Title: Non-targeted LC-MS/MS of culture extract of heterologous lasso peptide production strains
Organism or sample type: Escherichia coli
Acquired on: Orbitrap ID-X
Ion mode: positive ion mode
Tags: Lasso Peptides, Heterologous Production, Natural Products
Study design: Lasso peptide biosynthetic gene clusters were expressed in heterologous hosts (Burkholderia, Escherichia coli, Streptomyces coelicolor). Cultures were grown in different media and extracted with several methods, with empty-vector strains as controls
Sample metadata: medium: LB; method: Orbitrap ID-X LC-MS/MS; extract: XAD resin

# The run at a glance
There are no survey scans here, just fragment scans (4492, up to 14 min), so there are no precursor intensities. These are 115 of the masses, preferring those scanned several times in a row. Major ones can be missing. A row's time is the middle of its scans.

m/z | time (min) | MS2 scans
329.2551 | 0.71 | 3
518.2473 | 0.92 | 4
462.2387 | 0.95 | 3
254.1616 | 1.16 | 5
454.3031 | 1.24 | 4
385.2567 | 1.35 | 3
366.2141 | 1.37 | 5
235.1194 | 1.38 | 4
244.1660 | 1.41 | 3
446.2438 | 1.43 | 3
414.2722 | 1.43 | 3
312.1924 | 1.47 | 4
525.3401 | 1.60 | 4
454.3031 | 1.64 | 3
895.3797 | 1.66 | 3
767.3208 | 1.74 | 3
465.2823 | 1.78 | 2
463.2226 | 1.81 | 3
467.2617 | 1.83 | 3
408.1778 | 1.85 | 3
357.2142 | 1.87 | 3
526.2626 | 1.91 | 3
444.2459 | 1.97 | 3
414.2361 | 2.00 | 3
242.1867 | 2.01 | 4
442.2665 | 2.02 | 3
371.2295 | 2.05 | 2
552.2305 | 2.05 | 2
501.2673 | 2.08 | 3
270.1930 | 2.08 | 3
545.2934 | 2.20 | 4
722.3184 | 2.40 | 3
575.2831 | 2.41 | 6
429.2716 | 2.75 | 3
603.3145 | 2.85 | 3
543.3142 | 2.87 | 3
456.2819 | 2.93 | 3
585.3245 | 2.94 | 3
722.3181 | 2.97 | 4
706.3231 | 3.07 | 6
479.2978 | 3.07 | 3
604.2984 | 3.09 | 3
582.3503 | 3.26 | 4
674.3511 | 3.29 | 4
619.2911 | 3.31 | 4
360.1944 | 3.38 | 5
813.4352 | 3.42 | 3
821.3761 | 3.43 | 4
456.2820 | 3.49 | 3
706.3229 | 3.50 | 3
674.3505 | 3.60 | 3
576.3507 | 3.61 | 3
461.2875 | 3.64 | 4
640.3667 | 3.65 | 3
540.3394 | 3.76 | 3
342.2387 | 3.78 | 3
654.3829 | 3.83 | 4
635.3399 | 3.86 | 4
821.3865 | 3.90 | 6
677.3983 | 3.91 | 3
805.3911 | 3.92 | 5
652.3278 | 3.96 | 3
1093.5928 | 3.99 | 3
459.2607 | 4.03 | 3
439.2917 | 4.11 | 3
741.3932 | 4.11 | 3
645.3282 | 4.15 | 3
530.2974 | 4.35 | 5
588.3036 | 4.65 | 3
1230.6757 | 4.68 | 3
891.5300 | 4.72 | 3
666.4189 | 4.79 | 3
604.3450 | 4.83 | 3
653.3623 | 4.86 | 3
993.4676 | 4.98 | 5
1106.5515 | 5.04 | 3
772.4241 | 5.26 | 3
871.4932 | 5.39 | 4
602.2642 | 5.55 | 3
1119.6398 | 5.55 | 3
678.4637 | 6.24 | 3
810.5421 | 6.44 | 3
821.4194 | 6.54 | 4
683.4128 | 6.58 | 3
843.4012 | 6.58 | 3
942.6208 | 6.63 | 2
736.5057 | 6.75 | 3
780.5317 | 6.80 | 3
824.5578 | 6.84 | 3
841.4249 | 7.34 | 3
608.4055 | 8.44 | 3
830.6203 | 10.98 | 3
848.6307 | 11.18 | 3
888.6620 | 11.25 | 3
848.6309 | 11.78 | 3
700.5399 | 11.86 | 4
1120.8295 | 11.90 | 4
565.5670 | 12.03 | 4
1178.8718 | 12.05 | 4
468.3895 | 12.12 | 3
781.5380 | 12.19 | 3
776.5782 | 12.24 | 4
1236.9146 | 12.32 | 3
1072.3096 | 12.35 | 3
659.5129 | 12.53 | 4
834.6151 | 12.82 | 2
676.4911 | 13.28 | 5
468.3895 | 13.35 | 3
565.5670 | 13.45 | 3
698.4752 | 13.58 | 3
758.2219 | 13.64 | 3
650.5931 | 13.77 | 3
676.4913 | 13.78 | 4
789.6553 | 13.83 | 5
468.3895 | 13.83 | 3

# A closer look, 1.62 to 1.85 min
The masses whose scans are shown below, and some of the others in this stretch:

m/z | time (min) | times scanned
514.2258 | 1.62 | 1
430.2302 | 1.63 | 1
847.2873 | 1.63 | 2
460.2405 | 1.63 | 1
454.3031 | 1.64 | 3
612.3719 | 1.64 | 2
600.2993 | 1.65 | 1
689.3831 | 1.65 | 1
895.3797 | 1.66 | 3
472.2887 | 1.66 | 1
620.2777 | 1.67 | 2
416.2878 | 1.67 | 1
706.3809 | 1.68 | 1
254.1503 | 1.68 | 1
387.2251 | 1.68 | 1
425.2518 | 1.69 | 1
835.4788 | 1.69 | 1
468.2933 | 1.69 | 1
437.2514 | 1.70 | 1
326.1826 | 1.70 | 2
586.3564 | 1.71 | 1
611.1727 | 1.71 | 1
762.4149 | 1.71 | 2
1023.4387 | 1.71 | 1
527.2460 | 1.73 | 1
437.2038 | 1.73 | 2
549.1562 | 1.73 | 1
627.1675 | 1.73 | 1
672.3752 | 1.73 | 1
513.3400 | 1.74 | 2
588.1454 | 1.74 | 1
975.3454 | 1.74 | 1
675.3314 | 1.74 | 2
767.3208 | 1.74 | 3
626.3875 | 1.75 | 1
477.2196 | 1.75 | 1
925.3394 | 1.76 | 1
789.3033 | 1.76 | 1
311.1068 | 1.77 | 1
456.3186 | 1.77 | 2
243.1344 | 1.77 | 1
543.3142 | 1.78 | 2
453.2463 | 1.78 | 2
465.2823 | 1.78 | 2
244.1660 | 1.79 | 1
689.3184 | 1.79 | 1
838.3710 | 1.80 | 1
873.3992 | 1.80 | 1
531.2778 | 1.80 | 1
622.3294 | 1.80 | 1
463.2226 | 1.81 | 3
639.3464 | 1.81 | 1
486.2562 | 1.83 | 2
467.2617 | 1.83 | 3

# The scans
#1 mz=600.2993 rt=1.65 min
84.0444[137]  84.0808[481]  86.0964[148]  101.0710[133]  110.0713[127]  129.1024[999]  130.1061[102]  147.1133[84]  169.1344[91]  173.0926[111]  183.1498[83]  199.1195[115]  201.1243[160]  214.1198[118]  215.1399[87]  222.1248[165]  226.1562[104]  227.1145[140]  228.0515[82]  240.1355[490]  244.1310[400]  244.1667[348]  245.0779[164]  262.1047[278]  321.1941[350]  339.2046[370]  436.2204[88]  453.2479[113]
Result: C25H42N7O10+; most likely C25H41N7O10 as [M+H]+. No structure assigned. This scan alone may not settle the call. Estimated probability 0.83.
Chance of each structure for C25H41N7O10 [M+H]+:
- CC(C)C(NC(=O)C(CCCCN)NC(=O)C1CCC(=O)N1)C(=O)NC(CC(N)=O)C(=O)NC(CCC(=O)O)C(=O)O (in silico) 10%
- not listed 90%
Peak formulas, by exact mass:
- 84.0444 = C4H6NO+
- 84.0808 = C5H10N+
- 86.0964 = C5H12N+
- 101.0710 = C4H9N2O+
- 110.0713 = C5H8N3+
- 129.1024 = C6H13N2O+
- 147.1133 = C6H15N2O2+
- 169.1344 = C9H17N2O+
- 173.0926 = C7H13N2O3+
- 183.1498 = C10H19N2O+
- 199.1195 = C8H15N4O2+
- 201.1243 = C9H17N2O3+
- 215.1399 = C10H19N2O3+
- 222.1248 = C13H18O3+•
- 227.1145 = C9H15N4O3+
- 228.0515 = C10H6N5O2+
- 240.1355 = C13H20O4+•
- 244.1310 = C11H14N7+
- 245.0779 = C10H9N6O2+
- 262.1047 = C10H12N7O2+

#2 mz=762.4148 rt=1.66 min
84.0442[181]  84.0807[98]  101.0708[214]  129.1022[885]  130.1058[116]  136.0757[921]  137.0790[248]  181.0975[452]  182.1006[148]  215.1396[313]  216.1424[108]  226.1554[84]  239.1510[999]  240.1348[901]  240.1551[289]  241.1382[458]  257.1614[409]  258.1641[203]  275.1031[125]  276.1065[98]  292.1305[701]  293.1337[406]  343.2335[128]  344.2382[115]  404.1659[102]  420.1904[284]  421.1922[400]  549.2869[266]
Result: C35H56N9O10+; most likely C35H55N9O10 as [M+H]+. No structure assigned. Estimated probability 0.88. Likely class: Polypeptides.
Chance of each structure for C35H55N9O10 [M+H]+:
- CC(C)C(NC(=O)C1CCCN1C(=O)C(CCCCN)NC(=O)C(CCC(N)=O)NC(=O)C(CCC(N)=O)NC(=O)C(N)Cc1ccc(O)cc1)C(=O)O (in silico) 21%
- not listed 79%
Peak formulas, by exact mass:
- 84.0442 = C4H6NO+
- 84.0807 = C5H10N+
- 101.0708 = C4H9N2O+
- 129.1022 = C6H13N2O+
- 136.0757 = C8H10NO+
- 181.0975 = C9H13N2O2+
- 215.1396 = C10H19N2O3+
- 226.1554 = C11H20N3O2+
- 239.1510 = C11H19N4O2+
- 240.1348 = C11H18N3O3+
- 257.1614 = C11H21N4O3+
- 292.1305 = C15H14N7+
- 343.2335 = C16H31N4O4+
- 344.2382 = C25H30N+
- 421.1922 = C16H29N4O9+

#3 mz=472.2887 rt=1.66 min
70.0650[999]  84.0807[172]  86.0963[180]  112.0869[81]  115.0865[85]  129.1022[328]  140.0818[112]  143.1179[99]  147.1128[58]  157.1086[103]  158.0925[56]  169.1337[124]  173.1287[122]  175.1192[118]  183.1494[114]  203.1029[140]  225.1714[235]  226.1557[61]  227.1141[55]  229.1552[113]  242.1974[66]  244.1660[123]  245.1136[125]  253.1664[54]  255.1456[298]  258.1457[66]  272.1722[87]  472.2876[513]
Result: Ion formula probably C20H38N7O6+. Estimated probability 0.82.
Peak formulas, by exact mass:
- 70.0650 = C4H8N+
- 84.0807 = C5H10N+
- 86.0963 = C5H12N+
- 112.0869 = C5H10N3+
- 115.0865 = C5H11N2O+
- 129.1022 = C6H13N2O+
- 140.0818 = C6H10N3O+
- 143.1179 = C7H15N2O+
- 147.1128 = C6H15N2O2+
- 157.1086 = C6H13N4O+
- 158.0925 = C6H12N3O2+
- 169.1337 = C9H17N2O+
- 173.1287 = C8H17N2O2+
- 175.1192 = C6H15N4O2+
- 183.1494 = C10H19N2O+
- 203.1029 = C8H15N2O4+
- 225.1714 = C11H21N4O+
- 226.1557 = C11H20N3O2+
- 227.1141 = C9H15N4O3+
- 229.1552 = C11H21N2O3+
- 242.1974 = C11H24N5O+
- 244.1660 = C11H22N3O3+
- 253.1664 = C12H21N4O2+
- 255.1456 = C11H19N4O3+
- 272.1722 = C11H22N5O3+
- 472.2876 = C20H38N7O6+ (precursor)

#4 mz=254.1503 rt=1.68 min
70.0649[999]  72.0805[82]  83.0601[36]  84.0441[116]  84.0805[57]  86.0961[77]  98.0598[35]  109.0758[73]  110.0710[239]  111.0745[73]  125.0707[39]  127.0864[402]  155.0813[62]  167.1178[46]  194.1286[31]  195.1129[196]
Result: Ion formula probably C12H20N3O3+. Estimated probability 0.81.
Peak formulas, by exact mass:
- 70.0649 = C4H8N+
- 72.0805 = C4H10N+
- 84.0441 = C4H6NO+
- 84.0805 = C5H10N+
- 86.0961 = C5H12N+
- 109.0758 = C6H9N2+
- 110.0710 = C5H8N3+
- 127.0864 = C6H11N2O+
- 155.0813 = C7H11N2O2+ loss of C5H9NO
- 167.1178 = C9H15N2O+ loss of C3H5NO2
- 195.1129 = C10H15N2O2+ loss of C2H5NO

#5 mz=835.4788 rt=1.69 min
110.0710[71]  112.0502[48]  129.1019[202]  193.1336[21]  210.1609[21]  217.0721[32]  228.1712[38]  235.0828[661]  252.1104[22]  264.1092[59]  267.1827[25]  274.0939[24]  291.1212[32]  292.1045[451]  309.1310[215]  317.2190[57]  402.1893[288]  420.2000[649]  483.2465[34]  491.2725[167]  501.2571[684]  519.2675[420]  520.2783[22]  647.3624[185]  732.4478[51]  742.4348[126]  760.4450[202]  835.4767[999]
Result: Neutral losses: C2H5NO2 to 760.4450. Small ions: 129.1019 C6H13N2O+, 112.0502 C4H6N3O+, 110.0710 C5H8N3+. Formula: undetermined. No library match.

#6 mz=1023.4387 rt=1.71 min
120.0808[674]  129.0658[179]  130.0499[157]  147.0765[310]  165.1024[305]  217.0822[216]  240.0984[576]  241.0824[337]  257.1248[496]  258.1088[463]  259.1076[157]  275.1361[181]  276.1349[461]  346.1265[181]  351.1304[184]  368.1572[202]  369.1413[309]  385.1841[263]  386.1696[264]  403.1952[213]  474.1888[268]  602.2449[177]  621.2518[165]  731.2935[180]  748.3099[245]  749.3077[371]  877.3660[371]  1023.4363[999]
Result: Small ions: 165.1024 C9H13N2O+, 147.0765 C5H11N2O3+, 130.0499 C5H8NO3+, 129.0658 C5H9N2O2+, 120.0808 C8H10N+. Commonly read as 120.0808 (phenylalanine immonium), though other structures fit. Formula: undetermined. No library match.

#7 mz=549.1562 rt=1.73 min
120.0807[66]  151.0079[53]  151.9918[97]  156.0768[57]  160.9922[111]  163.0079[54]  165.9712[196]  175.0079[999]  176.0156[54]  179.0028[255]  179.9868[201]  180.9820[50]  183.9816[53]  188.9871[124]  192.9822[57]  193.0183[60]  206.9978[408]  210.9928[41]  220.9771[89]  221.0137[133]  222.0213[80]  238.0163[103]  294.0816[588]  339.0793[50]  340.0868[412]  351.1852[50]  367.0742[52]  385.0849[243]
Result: Small ions: 156.0768 C6H10N3O2+, 120.0807 C8H10N+. Formula: undetermined. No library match.

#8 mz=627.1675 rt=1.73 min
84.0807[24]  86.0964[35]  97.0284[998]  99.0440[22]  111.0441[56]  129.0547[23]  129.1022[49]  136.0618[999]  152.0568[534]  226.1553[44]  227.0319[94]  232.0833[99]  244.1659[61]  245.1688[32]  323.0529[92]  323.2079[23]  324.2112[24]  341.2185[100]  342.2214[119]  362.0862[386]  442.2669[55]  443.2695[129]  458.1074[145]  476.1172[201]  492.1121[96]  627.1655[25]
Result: [M+H]+ of C21H27N10O11P; a weak lead is COC1C(CO)OC(n2cnc3c(=O)[nH]c(N)nc32)C1OP(=O)(O)OCC1OC(n2cnc3c(N)ncnc32)C(O)C1O or something close to it. Estimated probability 0.52.
Peak formulas, by exact mass:
- 97.0284 = C5H5O2+
- 111.0441 = C6H7O2+
- 129.1022 = C6H13N2O+
- 136.0618 = C5H6N5+
- 152.0568 = C5H6N5O+
- 226.1553 = C11H20N3O2+
- 232.0833 = C10H10N5O2+
- 244.1659 = C11H22N3O3+
- 341.2185 = C17H25N8+
- 627.1655 = C21H28N10O11P+ (precursor)

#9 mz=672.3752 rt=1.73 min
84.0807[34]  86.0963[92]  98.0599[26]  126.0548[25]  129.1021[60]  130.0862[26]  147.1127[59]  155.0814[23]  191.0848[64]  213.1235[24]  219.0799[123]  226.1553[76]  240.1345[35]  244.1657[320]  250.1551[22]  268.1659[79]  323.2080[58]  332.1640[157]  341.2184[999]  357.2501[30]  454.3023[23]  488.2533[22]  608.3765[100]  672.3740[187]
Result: Small ions: 147.1127 C6H15N2O2+, 129.1021 C6H13N2O+, 86.0963 C5H12N+. Formula: undetermined. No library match.

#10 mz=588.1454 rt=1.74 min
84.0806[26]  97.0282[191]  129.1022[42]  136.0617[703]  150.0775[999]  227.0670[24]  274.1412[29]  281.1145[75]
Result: Ion formula probably C20H27N7O12P+. Estimated probability 0.75.
Peak formulas, by exact mass:
- 97.0282 = C5H5O2+
- 129.1022 = C6H13N2O+
- 136.0617 = C5H6N5+
- 150.0775 = C6H8N5+

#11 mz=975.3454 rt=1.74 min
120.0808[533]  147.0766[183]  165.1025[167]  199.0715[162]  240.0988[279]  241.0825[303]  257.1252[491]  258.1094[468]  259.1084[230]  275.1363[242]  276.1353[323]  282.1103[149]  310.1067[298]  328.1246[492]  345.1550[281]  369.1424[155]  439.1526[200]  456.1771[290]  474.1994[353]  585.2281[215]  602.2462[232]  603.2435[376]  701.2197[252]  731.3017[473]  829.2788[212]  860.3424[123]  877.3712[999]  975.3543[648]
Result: Small ions: 165.1025 C9H13N2O+, 147.0766 C5H11N2O3+, 120.0808 C8H10N+. Commonly read as 120.0808 (phenylalanine immonium), though other structures fit. Formula: undetermined. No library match.

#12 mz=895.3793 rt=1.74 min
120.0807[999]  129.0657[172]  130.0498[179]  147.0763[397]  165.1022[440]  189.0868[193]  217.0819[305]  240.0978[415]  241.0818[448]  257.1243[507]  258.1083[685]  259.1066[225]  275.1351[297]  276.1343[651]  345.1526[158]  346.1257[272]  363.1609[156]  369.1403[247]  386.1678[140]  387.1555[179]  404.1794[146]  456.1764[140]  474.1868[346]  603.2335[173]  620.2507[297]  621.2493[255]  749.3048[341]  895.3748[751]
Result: Ion formula probably C37H55N10O16+. Estimated probability 0.68.
Peak formulas, by exact mass:
- 120.0807 = C8H10N+
- 129.0657 = C5H9N2O2+
- 130.0498 = C5H8NO3+
- 147.0763 = C5H11N2O3+
- 165.1022 = C9H13N2O+
- 189.0868 = C7H13N2O4+
- 217.0819 = C8H13N2O5+
- 240.0978 = C10H14N3O4+
- 241.0818 = C10H13N2O5+
- 257.1243 = C10H17N4O4+
- 258.1083 = C10H16N3O5+
- 275.1351 = C10H19N4O5+
- 276.1343 = C14H18N3O3+
- 404.1794 = C16H22N9O4+
- 749.3048 = C27H45N10O15+
- 895.3748 = C37H55N10O16+ (precursor)

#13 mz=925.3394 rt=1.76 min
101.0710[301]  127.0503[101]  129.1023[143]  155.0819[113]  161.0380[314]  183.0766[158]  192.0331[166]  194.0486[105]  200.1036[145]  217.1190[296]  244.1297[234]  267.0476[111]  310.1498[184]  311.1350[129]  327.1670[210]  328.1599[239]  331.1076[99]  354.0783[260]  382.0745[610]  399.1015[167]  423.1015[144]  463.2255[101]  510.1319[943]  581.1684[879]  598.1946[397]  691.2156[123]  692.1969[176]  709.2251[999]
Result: Small ions: 155.0819 C7H11N2O2+, 129.1023 C6H13N2O+, 127.0503 C5H7N2O2+, 101.0710 C4H9N2O+. Formula: undetermined. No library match.

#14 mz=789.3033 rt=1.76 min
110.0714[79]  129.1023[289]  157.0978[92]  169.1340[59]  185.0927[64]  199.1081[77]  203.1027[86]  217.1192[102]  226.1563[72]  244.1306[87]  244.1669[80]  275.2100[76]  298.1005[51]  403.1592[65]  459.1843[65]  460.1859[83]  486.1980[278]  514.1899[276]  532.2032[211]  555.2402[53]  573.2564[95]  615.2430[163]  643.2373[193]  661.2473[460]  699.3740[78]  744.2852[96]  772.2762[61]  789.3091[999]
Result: Neutral losses: NH3 to 772.2762. Small ions: 169.1340 C9H17N2O+, 129.1023 C6H13N2O+, 110.0714 C5H8N3+. Commonly read as 110.0714 (histidine immonium), though other structures fit. Formula: undetermined. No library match.

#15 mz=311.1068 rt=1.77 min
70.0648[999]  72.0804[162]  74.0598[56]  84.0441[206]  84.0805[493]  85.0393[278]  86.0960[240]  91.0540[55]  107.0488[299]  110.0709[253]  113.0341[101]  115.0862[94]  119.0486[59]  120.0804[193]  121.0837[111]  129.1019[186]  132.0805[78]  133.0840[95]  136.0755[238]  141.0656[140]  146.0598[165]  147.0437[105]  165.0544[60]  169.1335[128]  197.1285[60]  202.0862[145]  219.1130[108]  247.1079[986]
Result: Tentative formulas, best first: C14H19N2O4S+, score 0.64. Top candidate: [M+H]+ of C14H18N2O4S. If C14H19N2O4S+: fragments: 247.1079 C13H15N2O3+, 219.1130 C12H15N2O2+, 202.0862 C12H12NO2+, 197.1285 C10H17N2O2+, 165.0544 C9H9O3+, 147.0437 C9H7O2+, 146.0598 C9H8NO+, 141.0656 C6H9N2O2+, 136.0755 C8H10NO+, 132.0805 C9H10N+, 129.1019 C6H13N2O+, 120.0804 C8H10N+, 119.0486 C8H7O+, 115.0862 C5H11N2O+, 113.0341 C4H5N2O2+, 107.0488 C7H7O+, 91.0540 C7H7+, 86.0960 C5H12N+, 85.0393 C3H5N2O+, 84.0805 C5H10N+, 84.0441 C4H6NO+, 74.0598 C3H8NO+, 72.0804 C4H10N+, 70.0648 C4H8N+. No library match.

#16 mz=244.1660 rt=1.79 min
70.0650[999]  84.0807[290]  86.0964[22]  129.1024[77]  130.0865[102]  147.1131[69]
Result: [M+H]+ of C11H21N3O3; a weak lead is Lysylproline, NCCCCC(N)C(=O)N1CCCC1C(=O)O or something close to it. Estimated probability 0.50.
Chance of each structure for C11H21N3O3 [M+H]+:
- Lysylproline, NCCCCC(N)C(=O)N1CCCC1C(=O)O 12%
- prolyllysine, NCCCCC(NC(=O)C1CCCN1)C(=O)O 12%
- not listed 76%
Peak formulas, by exact mass:
- 70.0650 = C4H8N+
- 84.0807 = C5H10N+
- 129.1024 = C6H13N2O+
- 130.0865 = C6H12NO2+
- 147.1131 = C6H15N2O2+ loss of C5H7NO

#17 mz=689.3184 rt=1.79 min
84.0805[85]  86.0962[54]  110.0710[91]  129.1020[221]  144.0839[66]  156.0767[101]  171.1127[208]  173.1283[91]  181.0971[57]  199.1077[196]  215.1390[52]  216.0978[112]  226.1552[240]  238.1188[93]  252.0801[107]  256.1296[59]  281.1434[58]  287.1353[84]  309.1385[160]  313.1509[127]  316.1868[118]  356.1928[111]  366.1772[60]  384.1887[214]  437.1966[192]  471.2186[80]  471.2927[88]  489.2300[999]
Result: Small ions: 173.1283 C8H17N2O2+, 171.1127 C8H15N2O2+, 156.0767 C6H10N3O2+, 129.1020 C6H13N2O+, 110.0710 C5H8N3+, 86.0962 C5H12N+, 84.0805 C5H10N+. Tentative formulas, best first: C38H49N4O4S2+, score 0.14. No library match.

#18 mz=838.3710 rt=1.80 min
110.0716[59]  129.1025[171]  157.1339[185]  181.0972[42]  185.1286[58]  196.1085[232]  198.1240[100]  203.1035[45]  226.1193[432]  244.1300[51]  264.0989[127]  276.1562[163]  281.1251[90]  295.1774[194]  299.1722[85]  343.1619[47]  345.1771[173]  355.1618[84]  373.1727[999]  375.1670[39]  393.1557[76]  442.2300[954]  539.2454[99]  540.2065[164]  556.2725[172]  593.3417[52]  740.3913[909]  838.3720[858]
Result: Neutral losses: H3PO4 to 740.3913. Small ions: 157.1339 C8H17N2O+, 129.1025 C6H13N2O+, 110.0716 C5H8N3+. Formula: undetermined. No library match.

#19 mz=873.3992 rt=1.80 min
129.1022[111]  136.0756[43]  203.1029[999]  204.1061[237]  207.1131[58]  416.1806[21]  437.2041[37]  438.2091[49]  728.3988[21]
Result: C40H57N8O14+; most likely C20H28N4O7 as [2M+H]+. No structure assigned. Another ion of the same compound would help confirm this. Estimated probability 0.79.
Peak formulas, by exact mass:
- 129.1022 = C6H13N2O+
- 136.0756 = C8H10NO+
- 203.1029 = C8H15N2O4+
- 207.1131 = C11H15N2O2+

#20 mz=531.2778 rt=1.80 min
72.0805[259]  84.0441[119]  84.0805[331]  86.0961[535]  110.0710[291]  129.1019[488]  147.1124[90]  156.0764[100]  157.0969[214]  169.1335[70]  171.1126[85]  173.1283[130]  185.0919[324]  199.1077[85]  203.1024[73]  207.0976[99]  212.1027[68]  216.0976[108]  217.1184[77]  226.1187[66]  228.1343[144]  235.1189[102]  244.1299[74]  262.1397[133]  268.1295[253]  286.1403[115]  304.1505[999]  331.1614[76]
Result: Ion formula probably C22H39N6O9+. Estimated probability 0.57.
Peak formulas, by exact mass:
- 72.0805 = C4H10N+
- 84.0441 = C4H6NO+
- 84.0805 = C5H10N+
- 86.0961 = C5H12N+
- 110.0710 = C5H8N3+
- 129.1019 = C6H13N2O+
- 147.1124 = C6H15N2O2+
- 156.0764 = C6H10N3O2+
- 157.0969 = C7H13N2O2+
- 169.1335 = C9H17N2O+
- 171.1126 = C8H15N2O2+
- 173.1283 = C8H17N2O2+
- 185.0919 = C8H13N2O3+
- 199.1077 = C9H15N2O3+
- 203.1024 = C8H15N2O4+
- 207.0976 = C7H15N2O5+
- 212.1027 = C9H14N3O3+
- 216.0976 = C8H14N3O4+
- 217.1184 = C9H17N2O4+
- 226.1187 = C10H16N3O3+
- 228.1343 = C10H18N3O3+
- 235.1189 = C11H15N4O2+
- 244.1299 = C10H18N3O4+
- 262.1397 = C10H20N3O5+
- 268.1295 = C12H18N3O4+
- 286.1403 = C12H20N3O5+
- 304.1505 = C12H22N3O6+
- 331.1614 = C13H23N4O6+

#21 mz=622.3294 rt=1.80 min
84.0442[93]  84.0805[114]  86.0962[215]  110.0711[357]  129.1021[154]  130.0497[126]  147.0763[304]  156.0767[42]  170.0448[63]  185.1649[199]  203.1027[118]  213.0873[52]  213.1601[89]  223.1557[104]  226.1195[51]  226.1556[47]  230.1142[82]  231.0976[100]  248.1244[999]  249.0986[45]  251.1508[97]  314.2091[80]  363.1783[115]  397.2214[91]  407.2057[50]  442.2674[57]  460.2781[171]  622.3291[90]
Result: Small ions: 147.0763 C5H11N2O3+, 130.0497 C5H8NO3+, 129.1021 C6H13N2O+, 110.0711 C5H8N3+, 86.0962 C5H12N+, 84.0805 C5H10N+, 84.0442 C4H6NO+. Commonly read as 110.0711 (histidine immonium), 86.0962 (leucine or isoleucine immonium), though other structures fit. Formula: undetermined. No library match.

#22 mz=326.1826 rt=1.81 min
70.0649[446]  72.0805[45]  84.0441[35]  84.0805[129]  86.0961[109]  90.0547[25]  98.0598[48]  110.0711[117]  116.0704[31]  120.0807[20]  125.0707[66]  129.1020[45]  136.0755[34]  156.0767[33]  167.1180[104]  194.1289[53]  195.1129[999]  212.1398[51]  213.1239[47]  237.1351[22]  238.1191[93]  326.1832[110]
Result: Ion formula probably C14H24N5O4+. Estimated probability 0.81.
Peak formulas, by exact mass:
- 70.0649 = C4H8N+
- 72.0805 = C4H10N+
- 84.0805 = C5H10N+
- 86.0961 = C5H12N+
- 98.0598 = C5H8NO+
- 110.0711 = C5H8N3+
- 125.0707 = C6H9N2O+
- 129.1020 = C6H13N2O+
- 167.1180 = C9H15N2O+
- 194.1289 = C10H16N3O+
- 195.1129 = C10H15N2O2+
- 212.1398 = C10H18N3O2+
- 213.1239 = C10H17N2O3+
- 238.1191 = C11H16N3O3+ loss of C3H8N2O
- 326.1832 = C14H24N5O4+ (precursor)

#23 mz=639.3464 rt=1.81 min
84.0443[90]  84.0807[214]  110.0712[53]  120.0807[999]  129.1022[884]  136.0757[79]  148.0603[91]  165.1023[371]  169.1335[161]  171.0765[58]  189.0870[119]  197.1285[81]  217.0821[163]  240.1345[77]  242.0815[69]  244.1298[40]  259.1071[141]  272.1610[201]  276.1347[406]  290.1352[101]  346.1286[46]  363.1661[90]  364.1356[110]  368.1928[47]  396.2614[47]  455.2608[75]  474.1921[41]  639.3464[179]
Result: Small ions: 171.0765 C7H11N2O3+, 169.1335 C9H17N2O+, 165.1023 C9H13N2O+, 136.0757 C8H10NO+, 129.1022 C6H13N2O+, 120.0807 C8H10N+, 110.0712 C5H8N3+, 84.0807 C5H10N+, 84.0443 C4H6NO+. Commonly read as 120.0807 (phenylalanine immonium), 84.0807 (lysine or pipecolate immonium), though other structures fit. Formula: undetermined. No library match.

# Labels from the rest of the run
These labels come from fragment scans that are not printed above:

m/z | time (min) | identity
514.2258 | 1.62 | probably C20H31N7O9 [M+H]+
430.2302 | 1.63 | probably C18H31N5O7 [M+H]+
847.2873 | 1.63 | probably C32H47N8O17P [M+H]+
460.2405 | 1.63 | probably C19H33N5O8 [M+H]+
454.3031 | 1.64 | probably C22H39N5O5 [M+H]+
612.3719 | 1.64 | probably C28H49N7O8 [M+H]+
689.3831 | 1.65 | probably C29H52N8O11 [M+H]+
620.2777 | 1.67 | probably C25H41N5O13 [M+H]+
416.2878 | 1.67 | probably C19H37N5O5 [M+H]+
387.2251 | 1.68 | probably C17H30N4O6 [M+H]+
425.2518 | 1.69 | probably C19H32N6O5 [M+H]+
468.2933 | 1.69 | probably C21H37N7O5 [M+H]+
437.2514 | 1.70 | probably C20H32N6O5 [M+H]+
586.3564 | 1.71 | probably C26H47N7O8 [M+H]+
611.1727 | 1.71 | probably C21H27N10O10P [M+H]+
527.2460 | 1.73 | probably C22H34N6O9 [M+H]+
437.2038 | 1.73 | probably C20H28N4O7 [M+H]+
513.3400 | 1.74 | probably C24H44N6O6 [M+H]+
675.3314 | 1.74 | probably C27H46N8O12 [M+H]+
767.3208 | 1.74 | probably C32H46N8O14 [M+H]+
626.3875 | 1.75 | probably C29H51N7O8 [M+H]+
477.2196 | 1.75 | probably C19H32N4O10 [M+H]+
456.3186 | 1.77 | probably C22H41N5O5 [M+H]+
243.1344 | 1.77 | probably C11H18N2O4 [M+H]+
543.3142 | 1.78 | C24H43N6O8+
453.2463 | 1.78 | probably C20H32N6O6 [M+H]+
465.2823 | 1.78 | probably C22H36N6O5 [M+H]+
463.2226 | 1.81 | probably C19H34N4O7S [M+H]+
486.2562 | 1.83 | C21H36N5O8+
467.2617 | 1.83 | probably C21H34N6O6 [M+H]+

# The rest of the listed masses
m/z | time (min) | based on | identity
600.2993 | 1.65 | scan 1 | probably C25H41N7O10 [M+H]+
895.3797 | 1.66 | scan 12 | tentatively C37H55N10O16+
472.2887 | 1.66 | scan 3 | tentatively C20H38N7O6+
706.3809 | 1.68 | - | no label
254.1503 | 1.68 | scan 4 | tentatively C12H20N3O3+
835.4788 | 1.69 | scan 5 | no label
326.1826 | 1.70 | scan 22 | tentatively C14H24N5O4+
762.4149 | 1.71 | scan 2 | probably C35H55N9O10 [M+H]+
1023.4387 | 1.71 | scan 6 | no label
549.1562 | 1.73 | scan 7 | no label
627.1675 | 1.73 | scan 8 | tentatively COC1C(CO)OC(n2cnc3c(=O)[nH]c(N)nc32)C1OP(=O)(O)OCC1OC(n2cnc3c(N)ncnc32)C(O)C1O or an isomer, C21H27N10O11P [M+H]+
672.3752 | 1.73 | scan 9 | no label
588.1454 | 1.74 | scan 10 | tentatively C20H27N7O12P+
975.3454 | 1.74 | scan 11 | no label
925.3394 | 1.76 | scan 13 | no label
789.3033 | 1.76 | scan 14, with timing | probably [M+Na]+ of the molecule that gives 767.3208 (C32H46N8O14)
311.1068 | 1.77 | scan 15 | no label
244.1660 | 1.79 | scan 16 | tentatively Lysylproline or an isomer, C11H21N3O3 [M+H]+
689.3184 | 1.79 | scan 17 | no label
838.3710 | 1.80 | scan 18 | no label
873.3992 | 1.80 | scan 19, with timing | probably [2M+H]+ of the molecule that gives 437.2038 (C20H28N4O7)
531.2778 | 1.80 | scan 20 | tentatively C22H39N6O9+
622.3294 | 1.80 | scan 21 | no label
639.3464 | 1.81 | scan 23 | no label

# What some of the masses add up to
- At 1.73 min, 2 masses probably come from one molecule, C20H28N4O7: 437.2038 [M+H]+ and 873.3992 [2M+H]+.
- At 1.74 min, 2 masses probably come from one molecule, C32H46N8O14: 767.3208 [M+H]+ and 789.3033 [M+Na]+.